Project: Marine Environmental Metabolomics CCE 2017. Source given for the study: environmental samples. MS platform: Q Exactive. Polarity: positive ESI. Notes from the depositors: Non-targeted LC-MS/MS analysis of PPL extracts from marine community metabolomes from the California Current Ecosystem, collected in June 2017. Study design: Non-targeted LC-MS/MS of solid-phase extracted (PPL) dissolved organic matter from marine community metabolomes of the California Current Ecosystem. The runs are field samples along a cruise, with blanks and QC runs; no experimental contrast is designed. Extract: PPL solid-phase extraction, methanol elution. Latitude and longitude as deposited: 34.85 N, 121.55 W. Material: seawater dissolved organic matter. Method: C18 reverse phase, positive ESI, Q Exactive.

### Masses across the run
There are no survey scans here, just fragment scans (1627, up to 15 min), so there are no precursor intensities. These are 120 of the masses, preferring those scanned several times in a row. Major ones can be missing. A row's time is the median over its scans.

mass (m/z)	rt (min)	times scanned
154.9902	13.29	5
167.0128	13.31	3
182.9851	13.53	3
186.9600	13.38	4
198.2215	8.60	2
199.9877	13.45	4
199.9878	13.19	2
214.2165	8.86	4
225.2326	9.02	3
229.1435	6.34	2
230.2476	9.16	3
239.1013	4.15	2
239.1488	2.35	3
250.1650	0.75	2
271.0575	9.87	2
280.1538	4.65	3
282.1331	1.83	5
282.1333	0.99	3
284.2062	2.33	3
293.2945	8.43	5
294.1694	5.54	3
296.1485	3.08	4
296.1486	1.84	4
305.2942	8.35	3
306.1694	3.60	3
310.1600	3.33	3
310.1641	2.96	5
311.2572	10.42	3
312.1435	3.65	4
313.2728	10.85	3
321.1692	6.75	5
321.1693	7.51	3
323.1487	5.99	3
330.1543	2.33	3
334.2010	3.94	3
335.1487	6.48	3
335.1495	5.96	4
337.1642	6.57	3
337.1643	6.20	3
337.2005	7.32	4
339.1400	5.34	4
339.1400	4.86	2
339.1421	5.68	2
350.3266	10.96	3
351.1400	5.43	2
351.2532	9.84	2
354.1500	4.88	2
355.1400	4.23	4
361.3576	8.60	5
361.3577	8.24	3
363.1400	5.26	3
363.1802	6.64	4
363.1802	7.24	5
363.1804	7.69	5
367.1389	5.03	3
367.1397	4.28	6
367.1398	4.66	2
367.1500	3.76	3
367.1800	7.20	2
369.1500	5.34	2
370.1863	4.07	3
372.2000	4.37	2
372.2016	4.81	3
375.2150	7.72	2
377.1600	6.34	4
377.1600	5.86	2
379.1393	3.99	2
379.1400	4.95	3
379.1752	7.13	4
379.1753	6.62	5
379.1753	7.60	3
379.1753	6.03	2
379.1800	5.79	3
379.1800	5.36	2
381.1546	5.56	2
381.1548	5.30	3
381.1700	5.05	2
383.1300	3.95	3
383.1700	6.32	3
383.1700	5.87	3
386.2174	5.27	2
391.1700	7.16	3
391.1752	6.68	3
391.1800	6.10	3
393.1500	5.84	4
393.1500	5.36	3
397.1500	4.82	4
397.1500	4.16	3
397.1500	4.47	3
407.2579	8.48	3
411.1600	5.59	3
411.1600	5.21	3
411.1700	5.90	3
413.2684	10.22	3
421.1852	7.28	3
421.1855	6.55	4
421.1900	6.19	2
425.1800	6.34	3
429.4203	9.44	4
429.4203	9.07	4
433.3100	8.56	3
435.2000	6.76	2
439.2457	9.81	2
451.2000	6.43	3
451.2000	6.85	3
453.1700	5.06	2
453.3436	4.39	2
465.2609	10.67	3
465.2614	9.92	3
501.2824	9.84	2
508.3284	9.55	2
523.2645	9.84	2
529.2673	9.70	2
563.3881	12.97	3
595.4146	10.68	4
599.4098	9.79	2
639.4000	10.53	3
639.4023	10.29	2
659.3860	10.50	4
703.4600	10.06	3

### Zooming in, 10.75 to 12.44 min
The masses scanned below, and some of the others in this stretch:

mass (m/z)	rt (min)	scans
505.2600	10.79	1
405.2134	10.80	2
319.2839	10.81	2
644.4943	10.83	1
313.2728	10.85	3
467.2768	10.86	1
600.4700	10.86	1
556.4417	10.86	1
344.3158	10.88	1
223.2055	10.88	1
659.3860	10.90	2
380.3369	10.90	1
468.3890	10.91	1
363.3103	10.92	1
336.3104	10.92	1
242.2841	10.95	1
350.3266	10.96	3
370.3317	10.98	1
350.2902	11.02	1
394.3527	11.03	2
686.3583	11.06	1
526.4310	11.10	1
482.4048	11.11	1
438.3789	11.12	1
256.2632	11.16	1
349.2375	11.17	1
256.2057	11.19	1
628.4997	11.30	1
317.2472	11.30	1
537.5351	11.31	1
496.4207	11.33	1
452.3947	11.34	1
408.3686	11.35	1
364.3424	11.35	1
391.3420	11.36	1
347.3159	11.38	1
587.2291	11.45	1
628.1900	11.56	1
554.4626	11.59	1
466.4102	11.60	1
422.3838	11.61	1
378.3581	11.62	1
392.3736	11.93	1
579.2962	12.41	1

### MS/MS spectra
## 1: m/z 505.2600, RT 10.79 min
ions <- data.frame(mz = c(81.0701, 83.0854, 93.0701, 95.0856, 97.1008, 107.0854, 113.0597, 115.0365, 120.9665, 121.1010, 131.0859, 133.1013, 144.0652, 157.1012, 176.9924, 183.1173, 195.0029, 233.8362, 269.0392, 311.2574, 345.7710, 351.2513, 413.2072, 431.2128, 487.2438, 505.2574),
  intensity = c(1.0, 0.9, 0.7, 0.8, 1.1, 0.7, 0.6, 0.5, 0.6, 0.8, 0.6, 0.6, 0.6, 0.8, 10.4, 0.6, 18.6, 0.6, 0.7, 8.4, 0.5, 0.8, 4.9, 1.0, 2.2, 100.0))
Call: Low-mass fragments fit 97.1008 C7H13+, 83.0854 C6H11+, 81.0701 C6H9+.

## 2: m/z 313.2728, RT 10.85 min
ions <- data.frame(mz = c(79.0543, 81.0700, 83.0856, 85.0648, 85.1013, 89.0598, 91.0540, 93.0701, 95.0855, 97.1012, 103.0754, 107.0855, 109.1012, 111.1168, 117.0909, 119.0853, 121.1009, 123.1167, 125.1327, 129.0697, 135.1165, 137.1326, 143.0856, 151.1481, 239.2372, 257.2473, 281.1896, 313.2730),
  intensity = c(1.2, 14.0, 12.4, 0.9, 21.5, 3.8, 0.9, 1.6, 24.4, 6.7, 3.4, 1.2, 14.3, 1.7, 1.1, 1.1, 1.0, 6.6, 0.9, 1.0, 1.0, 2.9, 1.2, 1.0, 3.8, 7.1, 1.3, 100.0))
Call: Ion formula C19H37O3+; adduct and structure open. Estimated probability 1.00. Class: Glycerolipids.
Peaks:
  313.2730 = C19H37O3+ precursor
  257.2473 = C16H33O2+ (C3H4O lost)
  239.2372 = C16H31O+ (C3H6O2 lost)
  151.1481 = C11H19+
  137.1326 = C10H17+
  135.1165 = C10H15+
  123.1167 = C9H15+
  121.1009 = C9H13+
  119.0853 = C9H11+
  117.0909 = C6H13O2+
  111.1168 = C8H15+
  109.1012 = C8H13+
  107.0855 = C8H11+
  103.0754 = C5H11O2+
  97.1012 = C7H13+
  95.0855 = C7H11+
  93.0701 = C7H9+
  85.1013 = C6H13+
  83.0856 = C6H11+
  81.0700 = C6H9+
  79.0543 = C6H7+

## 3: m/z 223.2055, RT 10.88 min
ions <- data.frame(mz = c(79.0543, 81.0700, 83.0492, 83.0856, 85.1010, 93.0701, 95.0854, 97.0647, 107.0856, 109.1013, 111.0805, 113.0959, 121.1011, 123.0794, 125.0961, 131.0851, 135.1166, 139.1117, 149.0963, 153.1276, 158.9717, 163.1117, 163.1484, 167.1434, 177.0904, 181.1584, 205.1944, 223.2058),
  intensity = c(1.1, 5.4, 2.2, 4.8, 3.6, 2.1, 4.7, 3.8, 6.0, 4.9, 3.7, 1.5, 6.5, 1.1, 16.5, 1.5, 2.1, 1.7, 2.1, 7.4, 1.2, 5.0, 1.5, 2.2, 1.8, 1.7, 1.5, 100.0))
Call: C15H27O+; most likely C15H26O as [M+H]+. No structure assigned. Estimated probability 0.87.
Peaks:
  223.2058 = C15H27O+ precursor
  205.1944 = C15H25+ (H2O lost)
  181.1584 = C12H21O+ (C3H6 lost)
  167.1434 = C11H19O+ (C4H8 lost)
  163.1484 = C12H19+ (C3H8O lost)
  153.1276 = C10H17O+ (C5H10 lost)
  139.1117 = C9H15O+ (C6H12 lost)
  135.1166 = C10H15+ (C5H12O lost)
  125.0961 = C8H13O+ (C7H14 lost)
  121.1011 = C9H13+
  113.0959 = C7H13O+
  111.0805 = C7H11O+
  109.1013 = C8H13+
  107.0856 = C8H11+
  97.0647 = C6H9O+
  95.0854 = C7H11+
  93.0701 = C7H9+
  85.1010 = C6H13+
  83.0856 = C6H11+
  83.0492 = C5H7O+
  81.0700 = C6H9+
  79.0543 = C6H7+

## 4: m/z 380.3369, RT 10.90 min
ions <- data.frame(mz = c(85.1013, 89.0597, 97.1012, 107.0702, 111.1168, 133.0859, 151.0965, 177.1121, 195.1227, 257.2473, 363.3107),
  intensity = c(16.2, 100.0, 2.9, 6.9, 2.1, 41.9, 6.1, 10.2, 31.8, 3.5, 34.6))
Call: [M+NH4]+ of C20H42O5; probably 3,6,9,12-Tetraoxatetracosan-1-ol, CCCCCCCCCCCCOCCOCCOCCOCCO or a near isomer. Estimated probability 0.83. Class: Organooxygen compounds.
Peaks:
  363.3107 = C20H43O5+ (NH3 lost)
  195.1227 = C8H19O5+
  151.0965 = C6H15O4+
  107.0702 = C4H11O3+
  85.1013 = C6H13+

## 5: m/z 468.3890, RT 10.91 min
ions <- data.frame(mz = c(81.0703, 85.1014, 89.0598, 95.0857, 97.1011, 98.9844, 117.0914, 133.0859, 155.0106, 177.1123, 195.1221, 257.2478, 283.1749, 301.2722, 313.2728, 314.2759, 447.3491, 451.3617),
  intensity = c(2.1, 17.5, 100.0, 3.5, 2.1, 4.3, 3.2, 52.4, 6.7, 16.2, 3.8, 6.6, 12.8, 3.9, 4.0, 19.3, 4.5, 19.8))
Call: C24H54NO7+; most likely C24H50O7 as [M+NH4]+. No structure assigned. Estimated probability 0.93. Class: Organooxygen compounds.
Ranked candidates for C24H50O7 [M+NH4]+:
  0.46 Hexaethylene glycol monododecyl ether, CCCCCCCCCCCCOCCOCCOCCOCCOCCOCCO
  0.54 none of these
Peaks:
  451.3617 = C24H51O7+ (NH3 lost)
  283.1749 = C12H27O7+
  257.2478 = C16H33O2+
  85.1014 = C6H13+

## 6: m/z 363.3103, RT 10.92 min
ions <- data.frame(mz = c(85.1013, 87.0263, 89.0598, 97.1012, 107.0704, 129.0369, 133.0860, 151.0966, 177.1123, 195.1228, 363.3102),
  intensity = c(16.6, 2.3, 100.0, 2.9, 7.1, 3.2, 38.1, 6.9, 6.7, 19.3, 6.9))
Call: Elutes with scan 4, and the two masses fit one molecule, C20H42O5, as [M+NH4]+ there and [M+H]+ here. So this ion is probably C20H43O5+.
Peaks:
  363.3102 = C20H43O5+ precursor
  195.1228 = C8H19O5+
  151.0966 = C6H15O4+
  107.0704 = C4H11O3+
  85.1013 = C6H13+

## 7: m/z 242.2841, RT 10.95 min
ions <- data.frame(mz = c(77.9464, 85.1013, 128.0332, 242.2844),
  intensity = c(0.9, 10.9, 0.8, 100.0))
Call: Ion formula C16H36N+; adduct and structure open. Estimated probability 1.00.
Peaks:
  242.2844 = C16H36N+ precursor
  85.1013 = C6H13+

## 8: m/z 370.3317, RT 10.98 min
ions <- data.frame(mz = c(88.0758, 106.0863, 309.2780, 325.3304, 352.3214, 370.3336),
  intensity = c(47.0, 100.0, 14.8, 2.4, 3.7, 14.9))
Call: Lipid FA 18:1 amide of diethanolamine (C22H43NO3, [M+H]+); chains and positions are not fixed. Estimated probability 0.92.
Peaks:
  370.3336 = C22H44NO3+ precursor
  309.2780 = C20H37O2+ (C2H7NO lost)
  106.0863 = C4H12NO2+
  88.0758 = C4H10NO+

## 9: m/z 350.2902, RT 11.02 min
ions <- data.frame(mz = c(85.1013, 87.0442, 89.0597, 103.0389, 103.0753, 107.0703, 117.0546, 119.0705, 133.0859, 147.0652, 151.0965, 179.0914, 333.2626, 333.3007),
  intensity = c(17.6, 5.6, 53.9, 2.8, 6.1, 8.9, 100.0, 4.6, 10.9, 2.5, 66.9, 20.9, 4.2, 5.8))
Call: C18H40NO5+; most likely C18H36O5 as [M+NH4]+. No structure assigned. Estimated probability 0.97. Class: Carboxylic acids and derivatives.
Ranked candidates for C18H36O5 [M+NH4]+:
  0.08 CCCCCCCCCCCOCCOCCOCC(=O)OC (in silico)
  0.04 CCCCCCCCCCCOCCOCCOCCOC=O (in silico)
  0.88 none of these
Peaks:
  333.2626 = C18H37O5+ (NH3 lost)
  179.0914 = C7H15O5+
  151.0965 = C6H15O4+
  119.0705 = C5H11O3+
  117.0546 = C5H9O3+
  107.0703 = C4H11O3+
  103.0753 = C5H11O2+
  87.0442 = C4H7O2+
  85.1013 = C6H13+

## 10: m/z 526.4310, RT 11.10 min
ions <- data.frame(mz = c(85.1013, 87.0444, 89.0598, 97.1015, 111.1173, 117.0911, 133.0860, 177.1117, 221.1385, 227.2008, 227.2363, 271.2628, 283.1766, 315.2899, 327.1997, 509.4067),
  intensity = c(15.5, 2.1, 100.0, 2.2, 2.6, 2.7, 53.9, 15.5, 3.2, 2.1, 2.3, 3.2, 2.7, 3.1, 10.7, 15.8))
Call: C27H60NO8+; most likely C27H56O8 as [M+NH4]+. No structure assigned. Estimated probability 0.96.
Ranked candidates for C27H56O8 [M+NH4]+:
  0.19 CCCCCCCCCCCCCOCCOCCOCCOCCOCCOCCOCCO
  0.10 CCCCCCCCCCCC(C)OCCOCCOCCOCCOCCOCCOCCO (in silico)
  0.71 none of these
Peaks:
  509.4067 = C27H57O8+ (NH3 lost)
  85.1013 = C6H13+

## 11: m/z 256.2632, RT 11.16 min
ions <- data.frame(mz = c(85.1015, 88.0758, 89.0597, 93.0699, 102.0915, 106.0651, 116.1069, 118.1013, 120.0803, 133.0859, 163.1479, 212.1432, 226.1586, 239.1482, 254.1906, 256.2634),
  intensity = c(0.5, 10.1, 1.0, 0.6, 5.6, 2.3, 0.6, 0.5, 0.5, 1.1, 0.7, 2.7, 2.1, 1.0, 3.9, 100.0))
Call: C16H34NO+; most likely C16H33NO as [M+H]+. No structure assigned. Estimated probability 0.91.
Ranked candidates for C16H33NO [M+H]+:
  0.26 Palmitamide, CCCCCCCCCCCCCCCC(N)=O
  0.74 none of these
Peaks:
  256.2634 = C16H34NO+ precursor
  116.1069 = C6H14NO+
  102.0915 = C5H12NO+
  93.0699 = C7H9+
  88.0758 = C4H10NO+
  85.1015 = C6H13+

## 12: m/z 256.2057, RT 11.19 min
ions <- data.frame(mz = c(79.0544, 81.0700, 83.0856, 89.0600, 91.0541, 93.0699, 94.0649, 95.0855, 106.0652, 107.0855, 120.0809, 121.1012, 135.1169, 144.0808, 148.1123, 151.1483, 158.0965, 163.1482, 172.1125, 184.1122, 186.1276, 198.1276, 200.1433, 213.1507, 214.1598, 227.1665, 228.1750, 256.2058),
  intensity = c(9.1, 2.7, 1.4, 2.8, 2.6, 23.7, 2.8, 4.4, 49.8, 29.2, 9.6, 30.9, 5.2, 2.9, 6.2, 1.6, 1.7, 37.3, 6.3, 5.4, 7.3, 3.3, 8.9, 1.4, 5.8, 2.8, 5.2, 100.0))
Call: Ion formula C18H26N+; adduct and structure open. Estimated probability 1.00.
Peaks:
  256.2058 = C18H26N+ precursor
  228.1750 = C16H22N+ (C2H4 lost)
  214.1598 = C15H20N+ (C3H6 lost)
  200.1433 = C14H18N+ (C4H8 lost)
  198.1276 = C14H16N+ (C4H10 lost)
  186.1276 = C13H16N+ (C5H10 lost)
  184.1122 = C13H14N+ (C5H12 lost)
  172.1125 = C12H14N+ (C6H12 lost)
  163.1482 = C12H19+ (C6H7N lost)
  148.1123 = C10H14N+
  144.0808 = C10H10N+
  135.1169 = C10H15+
  121.1012 = C9H13+
  120.0809 = C8H10N+
  107.0855 = C8H11+
  106.0652 = C7H8N+
  95.0855 = C7H11+
  94.0649 = C6H8N+
  93.0699 = C7H9+
  91.0541 = C7H7+
  81.0700 = C6H9+
  79.0544 = C6H7+

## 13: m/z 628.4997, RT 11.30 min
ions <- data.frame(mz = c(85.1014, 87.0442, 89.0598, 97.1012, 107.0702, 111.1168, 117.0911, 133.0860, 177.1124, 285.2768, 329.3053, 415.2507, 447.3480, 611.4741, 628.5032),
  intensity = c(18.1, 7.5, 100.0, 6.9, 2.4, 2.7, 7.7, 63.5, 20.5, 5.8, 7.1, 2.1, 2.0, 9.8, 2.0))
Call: Level 3: related to the [M+NH4]+ ion of Polidocanol, CCCCCCCCCCCCOCCOCCOCCOCCOCCOCCOCCOCCOCCO, with +C2H4 (+28.0313 Da). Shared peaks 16, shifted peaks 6. That gives C32H66O10 ([M+NH4]+). Suggests C2H4 more (chain two carbons longer, or two methyls). The link is tentative.
Peaks:
  628.5032 = C32H70NO10+ precursor
  611.4741 = C32H67O10+ (NH3 lost)
  329.3053 = C20H41O3+
  177.1124 = C8H17O4+
  133.0860 = C6H13O3+
  117.0911 = C6H13O2+
  111.1168 = C8H15+
  107.0702 = C4H11O3+
  97.1012 = C7H13+
  89.0598 = C4H9O2+
  87.0442 = C4H7O2+
  85.1014 = C6H13+

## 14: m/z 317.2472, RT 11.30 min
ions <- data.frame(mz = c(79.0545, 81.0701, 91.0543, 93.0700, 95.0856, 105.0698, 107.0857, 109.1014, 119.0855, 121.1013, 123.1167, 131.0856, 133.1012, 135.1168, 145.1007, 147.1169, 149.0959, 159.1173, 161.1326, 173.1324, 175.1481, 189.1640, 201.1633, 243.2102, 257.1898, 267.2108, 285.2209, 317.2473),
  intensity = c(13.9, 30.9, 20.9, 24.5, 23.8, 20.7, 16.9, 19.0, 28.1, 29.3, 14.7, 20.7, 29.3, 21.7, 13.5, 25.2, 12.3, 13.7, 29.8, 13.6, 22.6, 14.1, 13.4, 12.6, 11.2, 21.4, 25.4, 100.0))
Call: Ion formula C21H33O2+; adduct and structure open. Estimated probability 1.00.
Peaks:
  317.2473 = C21H33O2+ precursor
  285.2209 = C20H29O+ (CH4O lost)
  267.2108 = C20H27+
  257.1898 = C18H25O+ (C3H8O lost)
  243.2102 = C18H27+ (C3H6O2 lost)
  201.1633 = C15H21+
  189.1640 = C14H21+
  175.1481 = C13H19+
  173.1324 = C13H17+
  161.1326 = C12H17+
  159.1173 = C12H15+
  149.0959 = C10H13O+
  147.1169 = C11H15+
  135.1168 = C10H15+
  133.1012 = C10H13+
  131.0856 = C10H11+
  123.1167 = C9H15+
  121.1013 = C9H13+
  119.0855 = C9H11+
  109.1014 = C8H13+
  107.0857 = C8H11+
  105.0698 = C8H9+
  95.0856 = C7H11+
  93.0700 = C7H9+
  91.0543 = C7H7+
  81.0701 = C6H9+
  79.0545 = C6H7+

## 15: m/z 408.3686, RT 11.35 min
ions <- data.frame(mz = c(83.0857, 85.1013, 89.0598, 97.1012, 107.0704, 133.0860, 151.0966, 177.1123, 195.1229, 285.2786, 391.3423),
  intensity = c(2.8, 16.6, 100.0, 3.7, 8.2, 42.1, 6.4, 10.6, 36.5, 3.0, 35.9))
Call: [M+NH4]+ of C22H46O5; a weak lead is 2-[2-[2-(2-tetradecoxyethoxy)ethoxy]ethoxy]ethanol, CCCCCCCCCCCCCCOCCOCCOCCOCCO or something close to it. Estimated probability 0.69.
Peaks:
  391.3423 = C22H47O5+ (NH3 lost)
  195.1229 = C8H19O5+
  151.0966 = C6H15O4+
  107.0704 = C4H11O3+
  85.1013 = C6H13+

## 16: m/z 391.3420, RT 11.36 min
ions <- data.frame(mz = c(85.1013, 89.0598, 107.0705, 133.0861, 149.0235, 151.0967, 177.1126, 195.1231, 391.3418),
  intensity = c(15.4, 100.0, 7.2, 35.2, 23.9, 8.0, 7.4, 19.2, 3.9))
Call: Appears at about the same time as scan 15, and the two masses fit one molecule, C22H46O5, as [M+NH4]+ there and [M+H]+ here. That would make the ion C22H47O5+.
Peaks:
  391.3418 = C22H47O5+ precursor
  195.1231 = C8H19O5+
  151.0967 = C6H15O4+
  107.0705 = C4H11O3+
  85.1013 = C6H13+

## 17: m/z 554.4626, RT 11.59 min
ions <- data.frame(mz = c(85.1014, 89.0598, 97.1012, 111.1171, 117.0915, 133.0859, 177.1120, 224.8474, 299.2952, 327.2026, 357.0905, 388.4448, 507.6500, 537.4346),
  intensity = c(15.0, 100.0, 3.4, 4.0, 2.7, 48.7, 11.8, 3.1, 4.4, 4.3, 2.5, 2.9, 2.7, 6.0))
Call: C29H64NO8+; most likely C29H60O8 as [M+NH4]+. No structure assigned. Estimated probability 0.97. Class: Organooxygen compounds.
Ranked candidates for C29H60O8 [M+NH4]+:
  0.48 CCCCCCCCCCCCCCCOCCOCCOCCOCCOCCOCCOCCO
  0.52 none of these
Peaks:
  537.4346 = C29H61O8+ (NH3 lost)
  327.2026 = C14H31O8+
  299.2952 = C19H39O2+
  111.1171 = C8H15+
  85.1014 = C6H13+

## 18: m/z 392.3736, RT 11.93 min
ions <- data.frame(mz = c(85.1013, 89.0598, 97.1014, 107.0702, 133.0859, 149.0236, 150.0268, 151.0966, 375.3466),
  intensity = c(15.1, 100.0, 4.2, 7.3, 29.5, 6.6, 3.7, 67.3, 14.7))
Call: [M+NH4]+ of C22H46O4; probably 2-[2-(2-hexadecoxyethoxy)ethoxy]ethanol, CCCCCCCCCCCCCCCCOCCOCCOCCO or a near isomer. Estimated probability 0.71. Class: Organooxygen compounds.
Peaks:
  375.3466 = C22H47O4+ (NH3 lost)
  151.0966 = C6H15O4+
  107.0702 = C4H11O3+
  97.1014 = C7H13+
  85.1013 = C6H13+

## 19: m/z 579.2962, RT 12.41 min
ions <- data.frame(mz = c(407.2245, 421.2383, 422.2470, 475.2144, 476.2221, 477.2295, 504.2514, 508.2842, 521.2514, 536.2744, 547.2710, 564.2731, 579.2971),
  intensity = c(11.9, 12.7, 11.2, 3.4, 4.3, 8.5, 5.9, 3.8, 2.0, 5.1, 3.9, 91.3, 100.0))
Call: C35H39N4O4+; most likely C35H38N4O4 as [M+H]+. No structure assigned. Estimated probability 0.95. Class: Tetrapyrroles and derivatives.
Ranked candidates for C35H38N4O4 [M+H]+:
  0.13 CCC1=C(C)C2=NC1=CC1=C(C)C3=C(O)CC(=C4NC(=C(C)C5=NC(=C2)C(C(C)=O)=C5C)C(C)C4CCC(=O)OC)C3=N1
  0.06 CCC(O)=C1C2=NC(=C1C)C=C1NC(=C3CC(=O)C4=C(C)C(=CC5=NC(=C2)C(C)=C5CC)N=C34)C(CCC(=O)OC)C1C
  0.81 none of these
Peaks:
  579.2971 = C35H39N4O4+ precursor
  564.2731 = C34H36N4O4+•
  547.2710 = C34H35N4O3+ (CH4O lost)
  508.2842 = C34H38NO3+ (CHN3O lost)
  477.2295 = C30H29N4O2+
  476.2221 = C32H30NO3+

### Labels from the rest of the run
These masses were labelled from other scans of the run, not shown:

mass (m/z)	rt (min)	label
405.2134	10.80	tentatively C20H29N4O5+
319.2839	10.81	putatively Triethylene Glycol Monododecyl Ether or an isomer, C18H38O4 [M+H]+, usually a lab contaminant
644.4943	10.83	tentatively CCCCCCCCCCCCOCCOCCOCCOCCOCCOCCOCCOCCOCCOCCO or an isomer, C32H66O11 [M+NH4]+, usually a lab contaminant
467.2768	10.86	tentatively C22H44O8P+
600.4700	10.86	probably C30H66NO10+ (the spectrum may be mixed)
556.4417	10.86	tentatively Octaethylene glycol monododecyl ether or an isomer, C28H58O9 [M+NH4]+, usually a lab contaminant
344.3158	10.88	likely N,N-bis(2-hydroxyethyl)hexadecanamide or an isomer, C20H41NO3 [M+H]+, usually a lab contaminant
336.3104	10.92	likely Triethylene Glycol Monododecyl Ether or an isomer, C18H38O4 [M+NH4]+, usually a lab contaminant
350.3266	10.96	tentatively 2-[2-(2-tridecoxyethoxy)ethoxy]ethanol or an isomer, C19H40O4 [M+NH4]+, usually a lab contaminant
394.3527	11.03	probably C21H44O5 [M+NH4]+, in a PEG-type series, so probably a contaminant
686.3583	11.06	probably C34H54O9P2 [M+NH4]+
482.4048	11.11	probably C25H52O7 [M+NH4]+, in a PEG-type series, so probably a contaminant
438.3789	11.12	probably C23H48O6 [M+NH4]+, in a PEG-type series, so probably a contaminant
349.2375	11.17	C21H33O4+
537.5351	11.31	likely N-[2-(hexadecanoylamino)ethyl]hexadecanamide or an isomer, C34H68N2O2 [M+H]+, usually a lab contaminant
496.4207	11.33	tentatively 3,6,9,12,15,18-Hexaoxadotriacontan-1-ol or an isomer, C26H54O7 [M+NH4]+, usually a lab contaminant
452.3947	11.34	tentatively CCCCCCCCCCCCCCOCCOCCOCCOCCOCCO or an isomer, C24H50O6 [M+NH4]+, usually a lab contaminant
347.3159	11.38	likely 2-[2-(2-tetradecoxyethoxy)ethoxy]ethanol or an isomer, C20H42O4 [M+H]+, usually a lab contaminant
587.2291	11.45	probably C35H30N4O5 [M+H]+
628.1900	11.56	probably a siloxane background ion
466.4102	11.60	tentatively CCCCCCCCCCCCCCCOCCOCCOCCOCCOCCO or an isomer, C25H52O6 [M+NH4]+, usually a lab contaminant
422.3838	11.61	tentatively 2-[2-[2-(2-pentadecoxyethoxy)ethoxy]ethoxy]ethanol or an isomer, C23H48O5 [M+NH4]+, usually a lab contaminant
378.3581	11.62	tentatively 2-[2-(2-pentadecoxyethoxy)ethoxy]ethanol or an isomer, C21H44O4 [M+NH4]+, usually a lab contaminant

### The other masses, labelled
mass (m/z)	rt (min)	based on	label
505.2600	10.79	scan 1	not assigned
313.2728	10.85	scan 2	C19H37O3+
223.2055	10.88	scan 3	probably C15H26O [M+H]+
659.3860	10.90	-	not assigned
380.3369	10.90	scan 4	likely 3,6,9,12-Tetraoxatetracosan-1-ol or an isomer, C20H42O5 [M+NH4]+, usually a lab contaminant
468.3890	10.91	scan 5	probably C24H50O7 [M+NH4]+
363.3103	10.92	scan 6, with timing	probably [M+H]+ of the molecule that gives 380.3369 (likely 3,6,9,12-Tetraoxatetracosan-1-ol or an isomer), usually a lab contaminant
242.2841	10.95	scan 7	C16H36N+
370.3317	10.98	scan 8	FA 18:1 amide of diethanolamine, C22H43NO3 [M+H]+, usually a lab contaminant
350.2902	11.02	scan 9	probably C18H36O5 [M+NH4]+
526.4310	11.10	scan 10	probably C27H56O8 [M+NH4]+, in a PEG-type series, so probably a contaminant
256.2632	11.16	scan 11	probably C16H33NO [M+H]+
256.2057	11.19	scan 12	C18H26N+
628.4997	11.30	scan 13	probably C32H66O10 [M+NH4]+, in a PEG-type series, so probably a contaminant
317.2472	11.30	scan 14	C21H33O2+
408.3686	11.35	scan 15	tentatively 2-[2-[2-(2-tetradecoxyethoxy)ethoxy]ethoxy]ethanol or an isomer, C22H46O5 [M+NH4]+, usually a lab contaminant
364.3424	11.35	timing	probably [M+NH4]+ of the molecule that gives 347.3159 (likely 2-[2-(2-tetradecoxyethoxy)ethoxy]ethanol or an isomer), usually a lab contaminant
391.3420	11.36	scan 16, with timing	probably [M+H]+ of the molecule that gives 408.3686 (C22H46O5), usually a lab contaminant
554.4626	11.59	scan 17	probably C29H60O8 [M+NH4]+, in a PEG-type series, so probably a contaminant
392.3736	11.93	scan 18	likely 2-[2-(2-hexadecoxyethoxy)ethoxy]ethanol or an isomer, C22H46O4 [M+NH4]+, usually a lab contaminant
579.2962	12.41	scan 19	probably C35H38N4O4 [M+H]+

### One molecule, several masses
- At 10.90 min, 2 masses probably come from one molecule, likely 3,6,9,12-Tetraoxatetracosan-1-ol or an isomer (C20H42O5), usually a lab contaminant: 380.3369 [M+NH4]+ and 363.3103 [M+H]+.
- At 11.35 min, 2 masses probably come from one molecule, tentatively 2-[2-[2-(2-tetradecoxyethoxy)ethoxy]ethoxy]ethanol or an isomer (C22H46O5), usually a lab contaminant: 408.3686 [M+NH4]+ and 391.3420 [M+H]+.
- At 11.38 min, 2 masses probably come from one molecule, likely 2-[2-(2-tetradecoxyethoxy)ethoxy]ethanol or an isomer (C20H42O4), usually a lab contaminant: 347.3159 [M+H]+ and 364.3424 [M+NH4]+.